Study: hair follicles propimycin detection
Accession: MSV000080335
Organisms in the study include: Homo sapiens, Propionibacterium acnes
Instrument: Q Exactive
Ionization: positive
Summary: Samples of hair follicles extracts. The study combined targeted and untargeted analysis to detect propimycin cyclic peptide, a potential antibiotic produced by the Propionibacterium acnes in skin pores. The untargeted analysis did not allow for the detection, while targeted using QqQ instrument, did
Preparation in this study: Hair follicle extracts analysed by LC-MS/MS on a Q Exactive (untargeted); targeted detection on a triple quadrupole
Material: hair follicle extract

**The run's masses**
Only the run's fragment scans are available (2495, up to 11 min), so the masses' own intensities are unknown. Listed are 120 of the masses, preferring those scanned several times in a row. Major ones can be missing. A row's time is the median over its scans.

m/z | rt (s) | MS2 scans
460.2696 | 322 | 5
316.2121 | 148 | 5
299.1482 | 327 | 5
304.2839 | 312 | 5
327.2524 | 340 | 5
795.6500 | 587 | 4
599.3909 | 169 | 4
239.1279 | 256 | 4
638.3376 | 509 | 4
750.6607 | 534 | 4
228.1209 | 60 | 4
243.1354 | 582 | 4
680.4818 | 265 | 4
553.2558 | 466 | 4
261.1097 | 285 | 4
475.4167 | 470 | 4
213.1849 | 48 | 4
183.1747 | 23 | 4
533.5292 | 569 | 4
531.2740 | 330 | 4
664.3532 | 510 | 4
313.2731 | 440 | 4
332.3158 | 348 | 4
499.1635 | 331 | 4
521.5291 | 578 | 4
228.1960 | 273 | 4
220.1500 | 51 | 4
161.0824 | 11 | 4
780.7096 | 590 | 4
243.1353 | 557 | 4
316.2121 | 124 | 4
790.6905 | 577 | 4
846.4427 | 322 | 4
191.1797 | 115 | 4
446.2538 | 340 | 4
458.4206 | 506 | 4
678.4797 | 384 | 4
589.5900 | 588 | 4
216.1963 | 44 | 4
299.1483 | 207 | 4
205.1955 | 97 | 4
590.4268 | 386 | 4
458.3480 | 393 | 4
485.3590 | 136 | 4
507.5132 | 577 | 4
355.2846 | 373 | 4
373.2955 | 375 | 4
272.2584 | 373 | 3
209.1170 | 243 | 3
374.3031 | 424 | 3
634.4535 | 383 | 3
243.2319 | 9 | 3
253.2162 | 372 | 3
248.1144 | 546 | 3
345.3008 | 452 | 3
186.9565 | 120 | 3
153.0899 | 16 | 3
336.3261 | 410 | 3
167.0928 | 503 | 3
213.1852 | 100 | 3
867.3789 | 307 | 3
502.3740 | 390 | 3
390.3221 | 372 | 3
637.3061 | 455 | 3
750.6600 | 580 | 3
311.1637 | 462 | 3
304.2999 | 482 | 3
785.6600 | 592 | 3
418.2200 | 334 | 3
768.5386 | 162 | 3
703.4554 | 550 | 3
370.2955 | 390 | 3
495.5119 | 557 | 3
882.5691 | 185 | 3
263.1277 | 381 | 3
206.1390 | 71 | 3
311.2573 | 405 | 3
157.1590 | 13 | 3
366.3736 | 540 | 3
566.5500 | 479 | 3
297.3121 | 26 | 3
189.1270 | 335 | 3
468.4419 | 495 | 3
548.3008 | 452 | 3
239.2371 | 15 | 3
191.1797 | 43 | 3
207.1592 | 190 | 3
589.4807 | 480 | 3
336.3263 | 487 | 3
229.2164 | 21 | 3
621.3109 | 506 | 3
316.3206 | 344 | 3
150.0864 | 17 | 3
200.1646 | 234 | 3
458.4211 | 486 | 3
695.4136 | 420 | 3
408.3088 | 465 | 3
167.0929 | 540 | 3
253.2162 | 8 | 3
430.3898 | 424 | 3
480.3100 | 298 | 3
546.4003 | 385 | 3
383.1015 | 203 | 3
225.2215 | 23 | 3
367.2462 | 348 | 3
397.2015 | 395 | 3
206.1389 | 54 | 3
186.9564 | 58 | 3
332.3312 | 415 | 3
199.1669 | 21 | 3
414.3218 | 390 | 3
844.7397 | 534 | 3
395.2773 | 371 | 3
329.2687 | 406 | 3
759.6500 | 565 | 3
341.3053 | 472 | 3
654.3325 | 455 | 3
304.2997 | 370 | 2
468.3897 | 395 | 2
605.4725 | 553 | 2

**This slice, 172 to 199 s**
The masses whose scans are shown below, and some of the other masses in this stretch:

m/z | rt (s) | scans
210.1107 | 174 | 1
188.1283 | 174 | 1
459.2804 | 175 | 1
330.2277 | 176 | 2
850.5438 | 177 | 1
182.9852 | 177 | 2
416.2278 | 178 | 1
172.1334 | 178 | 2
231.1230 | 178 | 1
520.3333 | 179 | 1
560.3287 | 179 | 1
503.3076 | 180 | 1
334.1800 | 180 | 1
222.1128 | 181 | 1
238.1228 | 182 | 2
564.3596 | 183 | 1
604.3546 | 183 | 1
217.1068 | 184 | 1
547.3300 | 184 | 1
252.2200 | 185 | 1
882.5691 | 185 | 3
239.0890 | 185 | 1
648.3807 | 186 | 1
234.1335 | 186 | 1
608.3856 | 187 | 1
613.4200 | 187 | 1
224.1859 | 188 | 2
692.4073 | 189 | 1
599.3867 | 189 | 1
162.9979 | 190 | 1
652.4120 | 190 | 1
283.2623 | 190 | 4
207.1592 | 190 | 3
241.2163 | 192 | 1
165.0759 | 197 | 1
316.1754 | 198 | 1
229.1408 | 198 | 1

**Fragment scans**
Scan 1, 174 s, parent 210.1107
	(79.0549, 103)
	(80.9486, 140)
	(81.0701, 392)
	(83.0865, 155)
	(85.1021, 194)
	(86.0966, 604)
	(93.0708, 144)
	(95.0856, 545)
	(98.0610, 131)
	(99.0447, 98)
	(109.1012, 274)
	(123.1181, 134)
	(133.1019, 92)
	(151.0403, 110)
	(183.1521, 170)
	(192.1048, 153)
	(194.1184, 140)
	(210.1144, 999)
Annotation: By mass alone: 109.1012 C8H13+, 99.0447 C5H7O2+, 95.0856 C7H11+, 86.0966 C5H12N+, 83.0865 C6H11+, 81.0701 C6H9+.

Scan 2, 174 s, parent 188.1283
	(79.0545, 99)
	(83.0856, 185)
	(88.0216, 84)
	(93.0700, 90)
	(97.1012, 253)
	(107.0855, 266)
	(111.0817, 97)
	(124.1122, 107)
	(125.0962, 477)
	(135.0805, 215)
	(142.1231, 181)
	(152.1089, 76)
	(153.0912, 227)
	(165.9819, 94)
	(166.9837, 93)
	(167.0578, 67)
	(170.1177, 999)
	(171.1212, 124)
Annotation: Tentatively 9-amino-9-oxononanoic acid, NC(=O)CCCCCCCC(=O)O (C9H17NO3, [M+H]+). Estimated probability 0.51. Likely class: Fatty Acyls.
Possible structures for C9H17NO3 [M+H]+ (probability): 0.51 9-amino-9-oxononanoic acid, NC(=O)CCCCCCCC(=O)O | 0.07 8-amino-7-oxononanoic acid, CC(N)C(=O)CCCCCC(=O)O | 0.05 8-amino-2-methyl-8-oxooctanoic acid, CC(CCCCCC(N)=O)C(=O)O | 0.37 none of these
Assigned peaks: m/z 170.1177 C9H16NO2+ | m/z 153.0912 C9H13O2+ | m/z 142.1231 C8H16NO+ | m/z 135.0805 C9H11O+ | m/z 125.0962 C8H13O+ | m/z 124.1122 C8H14N+ | m/z 107.0855 C8H11+ | m/z 97.1012 C7H13+ | m/z 93.0700 C7H9+ | m/z 83.0856 C6H11+ | m/z 79.0545 C6H7+

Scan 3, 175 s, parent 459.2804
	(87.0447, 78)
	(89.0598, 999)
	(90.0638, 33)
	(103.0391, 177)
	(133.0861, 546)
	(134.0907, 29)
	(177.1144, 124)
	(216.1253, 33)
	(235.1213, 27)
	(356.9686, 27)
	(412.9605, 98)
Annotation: [M+H]+ of C20H42O11, probably decaethylene glycol, OCCOCCOCCOCCOCCOCCOCCOCCOCCOCCO. Estimated probability 0.89. Likely class: Organooxygen compounds.
Possible structures for C20H42O11 [M+H]+ (probability): 0.89 decaethylene glycol, OCCOCCOCCOCCOCCOCCOCCOCCOCCOCCO | 0.11 none of these
Assigned peaks: m/z 133.0861 C6H13O3+ | m/z 103.0391 C4H7O3+ | m/z 89.0598 C4H9O2+ | m/z 87.0447 C4H7O2+

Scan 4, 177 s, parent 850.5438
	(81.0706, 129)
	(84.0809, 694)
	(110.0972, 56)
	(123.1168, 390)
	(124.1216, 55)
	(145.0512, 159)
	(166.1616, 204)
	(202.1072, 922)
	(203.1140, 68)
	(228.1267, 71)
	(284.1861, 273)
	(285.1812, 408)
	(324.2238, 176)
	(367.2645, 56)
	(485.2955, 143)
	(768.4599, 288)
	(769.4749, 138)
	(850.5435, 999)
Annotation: By mass alone: 110.0972 C7H12N+, 84.0809 C5H10N+, 81.0706 C6H9+.

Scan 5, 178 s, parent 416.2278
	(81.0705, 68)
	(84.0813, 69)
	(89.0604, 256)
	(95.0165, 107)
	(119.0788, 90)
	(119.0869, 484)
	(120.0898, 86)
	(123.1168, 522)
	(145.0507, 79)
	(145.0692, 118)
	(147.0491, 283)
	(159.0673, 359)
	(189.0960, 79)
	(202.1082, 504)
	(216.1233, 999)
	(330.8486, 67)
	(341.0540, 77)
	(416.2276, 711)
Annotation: By mass alone: 89.0604 C4H9O2+, 84.0813 C5H10N+, 81.0705 C6H9+.

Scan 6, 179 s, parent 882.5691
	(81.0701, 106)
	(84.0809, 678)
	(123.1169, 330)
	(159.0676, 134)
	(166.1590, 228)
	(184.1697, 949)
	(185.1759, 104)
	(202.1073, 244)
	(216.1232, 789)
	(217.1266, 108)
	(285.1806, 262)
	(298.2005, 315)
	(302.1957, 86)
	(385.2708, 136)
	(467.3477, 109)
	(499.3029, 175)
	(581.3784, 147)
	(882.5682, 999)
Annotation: By mass alone: 166.1590 C11H20N+, 84.0809 C5H10N+, 81.0701 C6H9+.

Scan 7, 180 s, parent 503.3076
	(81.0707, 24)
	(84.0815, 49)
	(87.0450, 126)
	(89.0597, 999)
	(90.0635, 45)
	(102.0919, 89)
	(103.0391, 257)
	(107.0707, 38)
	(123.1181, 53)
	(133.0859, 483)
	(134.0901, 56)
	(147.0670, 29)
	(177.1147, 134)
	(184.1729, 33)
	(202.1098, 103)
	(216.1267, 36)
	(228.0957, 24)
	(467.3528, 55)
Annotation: [M+H]+ of C22H46O12, probably undecaethylene glycol, OCCOCCOCCOCCOCCOCCOCCOCCOCCOCCOCCO. Estimated probability 0.90. Likely class: Organooxygen compounds. This scan alone may not settle the call.
Possible structures for C22H46O12 [M+H]+ (probability): 0.90 undecaethylene glycol, OCCOCCOCCOCCOCCOCCOCCOCCOCCOCCOCCO | 0.10 none of these
Assigned peaks: m/z 133.0859 C6H13O3+ | m/z 103.0391 C4H7O3+ | m/z 89.0597 C4H9O2+ | m/z 87.0450 C4H7O2+

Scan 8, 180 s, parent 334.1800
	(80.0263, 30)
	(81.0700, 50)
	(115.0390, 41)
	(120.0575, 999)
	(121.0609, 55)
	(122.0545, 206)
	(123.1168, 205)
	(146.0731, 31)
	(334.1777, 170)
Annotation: Likely formula C16H28ClNO4 ([M+H]+, ion C16H29ClNO4+). Estimated probability 0.76.
Possible structures for C16H28ClNO4 [M+H]+ (probability): 0.14 CC1(C)CC(OC(=O)CCCC(=O)O)CC(C)(C)N1CCCl (in silico) | 0.86 none of these
Assigned peaks: m/z 334.1777 C16H29ClNO4+ (precursor) | m/z 120.0575 C5H11ClN+ | m/z 115.0390 C5H7O3+ | m/z 81.0700 C6H9+

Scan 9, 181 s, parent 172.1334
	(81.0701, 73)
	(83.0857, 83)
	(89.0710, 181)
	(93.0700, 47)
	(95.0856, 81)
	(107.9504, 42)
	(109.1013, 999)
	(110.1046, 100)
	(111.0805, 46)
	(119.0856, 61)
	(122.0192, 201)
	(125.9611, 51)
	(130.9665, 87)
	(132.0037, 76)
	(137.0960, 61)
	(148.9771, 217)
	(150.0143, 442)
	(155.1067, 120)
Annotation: Likely formula C9H14O2 ([M+NH4]+, ion C9H18NO2+).

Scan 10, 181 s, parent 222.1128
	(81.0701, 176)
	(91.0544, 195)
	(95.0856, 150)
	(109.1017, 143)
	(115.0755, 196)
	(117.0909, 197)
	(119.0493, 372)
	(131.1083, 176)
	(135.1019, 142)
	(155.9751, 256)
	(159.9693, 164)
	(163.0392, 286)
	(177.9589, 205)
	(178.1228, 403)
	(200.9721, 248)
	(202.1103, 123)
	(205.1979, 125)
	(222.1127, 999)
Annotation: The ion is C12H16NO3+.

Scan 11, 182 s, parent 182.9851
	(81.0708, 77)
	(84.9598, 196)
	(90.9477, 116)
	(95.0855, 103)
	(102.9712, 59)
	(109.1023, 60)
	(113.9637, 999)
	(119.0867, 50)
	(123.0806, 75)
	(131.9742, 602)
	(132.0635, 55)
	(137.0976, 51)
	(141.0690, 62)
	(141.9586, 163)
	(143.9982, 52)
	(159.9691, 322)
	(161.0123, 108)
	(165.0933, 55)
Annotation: Reads as inorganic or metal-containing ion. Estimated probability 0.80.

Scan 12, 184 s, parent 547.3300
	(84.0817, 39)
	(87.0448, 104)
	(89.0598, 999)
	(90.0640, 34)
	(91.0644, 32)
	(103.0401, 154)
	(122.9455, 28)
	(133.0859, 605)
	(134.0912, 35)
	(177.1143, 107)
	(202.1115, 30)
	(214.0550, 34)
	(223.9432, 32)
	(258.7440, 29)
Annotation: [M+H]+ of C24H50O13, probably dodecaethylene glycol, OCCOCCOCCOCCOCCOCCOCCOCCOCCOCCOCCOCCO. Estimated probability 0.82. Likely class: Organooxygen compounds.
Possible structures for C24H50O13 [M+H]+ (probability): 0.82 dodecaethylene glycol, OCCOCCOCCOCCOCCOCCOCCOCCOCCOCCOCCOCCO | 0.18 none of these
Assigned peaks: m/z 133.0859 C6H13O3+ | m/z 89.0598 C4H9O2+ | m/z 87.0448 C4H7O2+

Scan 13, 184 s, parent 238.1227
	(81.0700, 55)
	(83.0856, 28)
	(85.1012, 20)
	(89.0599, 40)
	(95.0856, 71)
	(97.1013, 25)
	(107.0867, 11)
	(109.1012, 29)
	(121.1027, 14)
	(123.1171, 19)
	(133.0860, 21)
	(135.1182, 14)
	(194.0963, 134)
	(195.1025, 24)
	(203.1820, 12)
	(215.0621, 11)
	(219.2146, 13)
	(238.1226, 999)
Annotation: Ion formula probably C16H16NO+. Estimated probability 0.66.
Assigned peaks: m/z 238.1226 C16H16NO+ (precursor) | m/z 194.0963 C14H12N+ | m/z 95.0856 C7H11+ | m/z 83.0856 C6H11+ | m/z 81.0700 C6H9+

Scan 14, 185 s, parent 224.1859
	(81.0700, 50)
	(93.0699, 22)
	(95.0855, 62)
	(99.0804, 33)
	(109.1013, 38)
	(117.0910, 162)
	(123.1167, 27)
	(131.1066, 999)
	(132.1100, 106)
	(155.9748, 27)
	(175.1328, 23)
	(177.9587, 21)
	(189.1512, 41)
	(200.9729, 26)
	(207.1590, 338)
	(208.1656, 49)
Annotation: Likely formula C10H22O4 ([M+NH4]+, ion C10H26NO4+). Estimated probability 0.97. Likely class: Organooxygen compounds.
Possible structures for C10H22O4 [M+NH4]+ (probability): 0.08 COCC(C)OCC(C)OCC(C)O | 0.07 3-[3-(3-methoxypropoxy)propoxy]propan-1-ol, COCCCOCCCOCCCO | 0.07 1-[1-(2-methoxypropoxy)propan-2-yloxy]propan-2-ol, COC(C)COCC(C)OCC(C)O | 0.03 1-[2-(2-methoxypropoxy)propoxy]propan-2-ol, COC(C)COC(C)COCC(C)O | 0.75 none of these
Assigned peaks: m/z 207.1590 C10H23O4+ | m/z 131.1066 C7H15O2+ | m/z 117.0910 C6H13O2+ | m/z 95.0855 C7H11+ | m/z 81.0700 C6H9+

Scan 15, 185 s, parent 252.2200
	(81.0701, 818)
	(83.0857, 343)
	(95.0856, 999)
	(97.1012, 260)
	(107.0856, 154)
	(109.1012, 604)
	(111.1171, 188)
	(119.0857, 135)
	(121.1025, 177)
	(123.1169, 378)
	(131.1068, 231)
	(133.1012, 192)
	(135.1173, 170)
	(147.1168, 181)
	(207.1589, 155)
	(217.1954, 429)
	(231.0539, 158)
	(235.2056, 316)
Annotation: No confident match or formula.

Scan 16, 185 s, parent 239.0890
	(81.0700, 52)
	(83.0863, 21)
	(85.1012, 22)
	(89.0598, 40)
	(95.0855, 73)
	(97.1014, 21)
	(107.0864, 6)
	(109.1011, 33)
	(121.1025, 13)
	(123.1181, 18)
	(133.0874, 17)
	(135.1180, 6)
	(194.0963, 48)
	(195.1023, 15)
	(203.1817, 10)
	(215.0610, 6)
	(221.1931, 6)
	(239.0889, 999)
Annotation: Tentatively Lactone G (AA-DEG), O=C1CCCCC(=O)OCCOCCO1 (C10H16O5, [M+Na]+). Another ion of the same compound would help confirm this. Estimated probability 0.58.
Assigned peaks: m/z 239.0889 C10H16NaO5+ (precursor) | m/z 109.1011 C8H13+ | m/z 107.0864 C8H11+ | m/z 97.1014 C7H13+ | m/z 95.0855 C7H11+ | m/z 89.0598 C4H9O2+ | m/z 85.1012 C6H13+ | m/z 83.0863 C6H11+ | m/z 81.0700 C6H9+

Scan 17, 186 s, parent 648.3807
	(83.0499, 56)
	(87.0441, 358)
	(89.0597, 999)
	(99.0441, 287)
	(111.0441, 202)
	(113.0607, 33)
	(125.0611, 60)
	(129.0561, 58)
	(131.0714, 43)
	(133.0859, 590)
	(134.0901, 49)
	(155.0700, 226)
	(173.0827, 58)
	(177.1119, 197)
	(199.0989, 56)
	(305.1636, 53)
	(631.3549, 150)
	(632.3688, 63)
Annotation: Likely formula C28H54O15 ([M+NH4]+, ion C28H58NO15+). Estimated probability 0.97.
Possible structures for C28H54O15 [M+NH4]+ (probability): 0.14 OCCOCCOCCOCCOCCOCCOC1COC2C(OCCOCCOCCOCCOCCO)COC12 (in silico) | 0.86 none of these
Assigned peaks: m/z 631.3549 C28H55O15+ | m/z 177.1119 C8H17O4+ | m/z 155.0700 C8H11O3+ | m/z 133.0859 C6H13O3+ | m/z 111.0441 C6H7O2+ | m/z 99.0441 C5H7O2+ | m/z 89.0597 C4H9O2+ | m/z 87.0441 C4H7O2+ | m/z 83.0499 C5H7O+

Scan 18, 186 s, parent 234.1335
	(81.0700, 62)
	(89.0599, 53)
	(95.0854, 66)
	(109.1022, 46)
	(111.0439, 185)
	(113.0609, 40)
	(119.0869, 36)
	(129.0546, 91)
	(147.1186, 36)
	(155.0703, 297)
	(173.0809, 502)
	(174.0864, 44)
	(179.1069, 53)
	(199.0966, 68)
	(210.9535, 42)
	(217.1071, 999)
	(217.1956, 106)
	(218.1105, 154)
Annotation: Appears at about the same time as scan 16, and together they fit one molecule, C10H16O5, as [M+Na]+ there and [M+NH4]+ here. The ion is then C10H20NO5+.
Assigned peaks: m/z 217.1071 C10H17O5+ | m/z 199.0966 C10H15O4+ | m/z 173.0809 C8H13O4+ | m/z 155.0703 C8H11O3+ | m/z 129.0546 C6H9O3+ | m/z 111.0439 C6H7O2+ | m/z 109.1022 C8H13+ | m/z 95.0854 C7H11+ | m/z 89.0599 C4H9O2+ | m/z 81.0700 C6H9+

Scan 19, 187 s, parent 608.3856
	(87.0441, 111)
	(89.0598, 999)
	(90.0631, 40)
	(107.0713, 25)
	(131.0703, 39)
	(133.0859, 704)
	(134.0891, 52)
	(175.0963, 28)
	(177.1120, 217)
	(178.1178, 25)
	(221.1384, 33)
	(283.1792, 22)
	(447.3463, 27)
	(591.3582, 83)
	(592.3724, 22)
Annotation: C26H54O14, seen as [M+NH4]+. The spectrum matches HO-PEG13-OH, OCCOCCOCCOCCOCCOCCOCCOCCOCCOCCOCCOCCOCCO (MSI level 2).
Assigned peaks: m/z 221.1384 C10H21O5+ | m/z 177.1120 C8H17O4+ | m/z 133.0859 C6H13O3+ | m/z 89.0598 C4H9O2+ | m/z 87.0441 C4H7O2+

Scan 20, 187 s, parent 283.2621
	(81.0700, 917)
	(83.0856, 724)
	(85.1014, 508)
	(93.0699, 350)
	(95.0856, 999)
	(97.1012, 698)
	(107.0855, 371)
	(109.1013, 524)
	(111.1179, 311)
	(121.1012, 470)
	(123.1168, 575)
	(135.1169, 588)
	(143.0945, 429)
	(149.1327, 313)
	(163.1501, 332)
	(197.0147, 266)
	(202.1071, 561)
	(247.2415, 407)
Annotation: Losses from the precursor: 2 H2O to 247.2415. By mass alone: 109.1013 C8H13+, 97.1012 C7H13+, 95.0856 C7H11+, 85.1014 C6H13+, 83.0856 C6H11+, 81.0700 C6H9+.

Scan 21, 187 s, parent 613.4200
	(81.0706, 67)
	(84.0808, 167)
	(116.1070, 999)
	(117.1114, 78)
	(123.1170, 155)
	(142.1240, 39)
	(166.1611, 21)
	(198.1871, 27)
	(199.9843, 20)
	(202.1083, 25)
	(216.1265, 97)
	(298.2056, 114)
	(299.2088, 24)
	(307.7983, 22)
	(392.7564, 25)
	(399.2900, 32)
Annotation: By mass alone: 84.0808 C5H10N+, 81.0706 C6H9+. Tentative formulas, best first: C36H57N2O6+, score 0.12.

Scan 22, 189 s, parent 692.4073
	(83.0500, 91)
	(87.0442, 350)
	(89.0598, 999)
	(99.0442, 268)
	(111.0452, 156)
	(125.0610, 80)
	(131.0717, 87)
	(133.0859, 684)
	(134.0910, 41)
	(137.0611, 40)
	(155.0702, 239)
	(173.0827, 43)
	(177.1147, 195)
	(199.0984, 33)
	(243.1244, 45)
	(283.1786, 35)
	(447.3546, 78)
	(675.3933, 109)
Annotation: Likely formula C30H58O16 ([M+NH4]+, ion C30H62NO16+). Estimated probability 0.97.
Assigned peaks: m/z 177.1147 C11H15NO+• | m/z 155.0702 C8H11O3+ | m/z 133.0859 C6H13O3+ | m/z 99.0442 C5H7O2+ | m/z 89.0598 C4H9O2+ | m/z 87.0442 C4H7O2+ | m/z 83.0500 C5H7O+

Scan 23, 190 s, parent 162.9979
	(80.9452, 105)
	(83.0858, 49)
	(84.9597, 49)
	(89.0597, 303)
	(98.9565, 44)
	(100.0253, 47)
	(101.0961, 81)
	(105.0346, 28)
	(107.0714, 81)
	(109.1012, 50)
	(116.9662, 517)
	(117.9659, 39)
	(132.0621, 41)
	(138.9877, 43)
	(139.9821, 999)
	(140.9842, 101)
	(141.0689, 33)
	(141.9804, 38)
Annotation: Reads as inorganic or metal-containing ion. Estimated probability 0.80.

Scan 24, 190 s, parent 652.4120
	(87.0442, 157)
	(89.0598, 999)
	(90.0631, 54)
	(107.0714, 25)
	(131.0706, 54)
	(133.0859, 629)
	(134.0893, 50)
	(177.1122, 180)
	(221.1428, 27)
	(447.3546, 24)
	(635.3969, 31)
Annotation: Tentative: HO-PEG14-OH (C28H58O15, [M+NH4]+), O(CCOCCOCCOCCOCCO)CCOCCOCCOCCOCCOCCOCCOCCOCCO, or a close isomer.
Assigned peaks: m/z 177.1122 C8H17O4+ | m/z 133.0859 C6H13O3+ | m/z 131.0706 C6H11O3+ | m/z 89.0598 C4H9O2+ | m/z 87.0442 C4H7O2+

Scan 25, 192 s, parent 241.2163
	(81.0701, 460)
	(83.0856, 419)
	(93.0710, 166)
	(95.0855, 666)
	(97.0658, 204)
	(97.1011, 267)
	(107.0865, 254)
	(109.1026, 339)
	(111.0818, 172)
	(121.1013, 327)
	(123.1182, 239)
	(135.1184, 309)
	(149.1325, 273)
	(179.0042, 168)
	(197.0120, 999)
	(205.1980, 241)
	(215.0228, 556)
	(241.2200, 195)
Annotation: The ion is C15H29O2+. This scan alone may not settle the call.

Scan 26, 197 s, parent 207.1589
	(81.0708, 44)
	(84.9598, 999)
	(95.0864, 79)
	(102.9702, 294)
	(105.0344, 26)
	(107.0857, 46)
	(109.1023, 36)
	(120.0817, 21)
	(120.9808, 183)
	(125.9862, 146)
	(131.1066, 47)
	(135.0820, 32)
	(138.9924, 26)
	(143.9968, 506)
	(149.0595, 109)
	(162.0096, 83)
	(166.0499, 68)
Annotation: Appears at about the same time as scan 14, and together they fit one molecule, C10H22O4, as [M+NH4]+ there and [M+H]+ here. That would make the ion C10H23O4+.

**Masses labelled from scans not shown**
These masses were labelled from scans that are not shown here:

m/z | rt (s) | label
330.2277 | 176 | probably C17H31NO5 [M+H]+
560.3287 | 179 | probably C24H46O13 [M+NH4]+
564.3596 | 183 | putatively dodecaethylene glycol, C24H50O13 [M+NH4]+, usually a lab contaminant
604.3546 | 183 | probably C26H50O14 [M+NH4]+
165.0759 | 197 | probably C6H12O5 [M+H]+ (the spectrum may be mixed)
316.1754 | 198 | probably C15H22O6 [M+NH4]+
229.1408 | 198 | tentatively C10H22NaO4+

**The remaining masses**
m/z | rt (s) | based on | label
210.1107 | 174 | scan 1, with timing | probably [M+Na]+ of the molecule that gives 188.1283 (tentatively 9-amino-9-oxononanoic acid)
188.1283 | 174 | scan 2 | tentatively 9-amino-9-oxononanoic acid, C9H17NO3 [M+H]+
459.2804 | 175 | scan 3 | likely decaethylene glycol, C20H42O11 [M+H]+, usually a lab contaminant
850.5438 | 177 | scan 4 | no label
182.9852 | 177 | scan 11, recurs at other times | probably an inorganic or metal-containing ion (perhaps background, or a peak's tail)
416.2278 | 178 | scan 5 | no label
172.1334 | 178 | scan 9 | probably C9H14O2 [M+NH4]+
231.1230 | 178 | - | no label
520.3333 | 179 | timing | probably [M+NH4]+ of the molecule that gives 503.3076 (likely undecaethylene glycol), usually a lab contaminant
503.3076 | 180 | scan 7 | likely undecaethylene glycol, C22H46O12 [M+H]+, usually a lab contaminant
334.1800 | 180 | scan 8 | probably C16H28ClNO4 [M+H]+
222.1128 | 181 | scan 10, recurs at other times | probably C12H16NO3+ (perhaps background, or a peak's tail)
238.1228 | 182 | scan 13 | tentatively C16H16NO+
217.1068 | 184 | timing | probably [M+H]+ of the molecule that gives 239.0890 (tentatively Lactone G (AA-DEG)), usually a lab contaminant
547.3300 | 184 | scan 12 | likely dodecaethylene glycol, C24H50O13 [M+H]+, usually a lab contaminant
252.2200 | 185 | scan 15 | no label
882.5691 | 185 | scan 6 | no label
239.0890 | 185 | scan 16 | tentatively Lactone G (AA-DEG), C10H16O5 [M+Na]+, usually a lab contaminant
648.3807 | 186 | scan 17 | probably C28H54O15 [M+NH4]+
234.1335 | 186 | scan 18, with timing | probably [M+NH4]+ of the molecule that gives 239.0890 (tentatively Lactone G (AA-DEG)), usually a lab contaminant
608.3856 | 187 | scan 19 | putatively HO-PEG13-OH, C26H54O14 [M+NH4]+, usually a lab contaminant
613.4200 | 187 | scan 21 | no label
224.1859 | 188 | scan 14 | probably C10H22O4 [M+NH4]+
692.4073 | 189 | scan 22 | probably C30H58O16 [M+NH4]+
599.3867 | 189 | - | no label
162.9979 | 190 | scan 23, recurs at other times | probably an inorganic or metal-containing ion (perhaps background, or a peak's tail)
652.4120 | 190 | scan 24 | tentatively HO-PEG14-OH or an isomer, C28H58O15 [M+NH4]+, usually a lab contaminant
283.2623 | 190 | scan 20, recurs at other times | no label (perhaps background, or a peak's tail)
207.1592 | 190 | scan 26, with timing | probably [M+H]+ of the molecule that gives 224.1859 (C10H22O4)
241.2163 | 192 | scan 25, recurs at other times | probably C15H29O2+ (perhaps background, or a peak's tail)

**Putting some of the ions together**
- At 174 s, 2 masses probably come from one molecule, tentatively 9-amino-9-oxononanoic acid (C9H17NO3): 188.1283 [M+H]+ and 210.1107 [M+Na]+.
- At 180 s, 2 masses probably come from one molecule, likely undecaethylene glycol (C22H46O12), usually a lab contaminant: 503.3076 [M+H]+ and 520.3333 [M+NH4]+.
- At 185 s, 3 masses probably come from one molecule, tentatively Lactone G (AA-DEG) (C10H16O5), usually a lab contaminant: 239.0890 [M+Na]+, 217.1068 [M+H]+ and 234.1335 [M+NH4]+.
- At 188 s, 2 masses probably come from one molecule, C10H22O4: 224.1859 [M+NH4]+ and 207.1592 [M+H]+.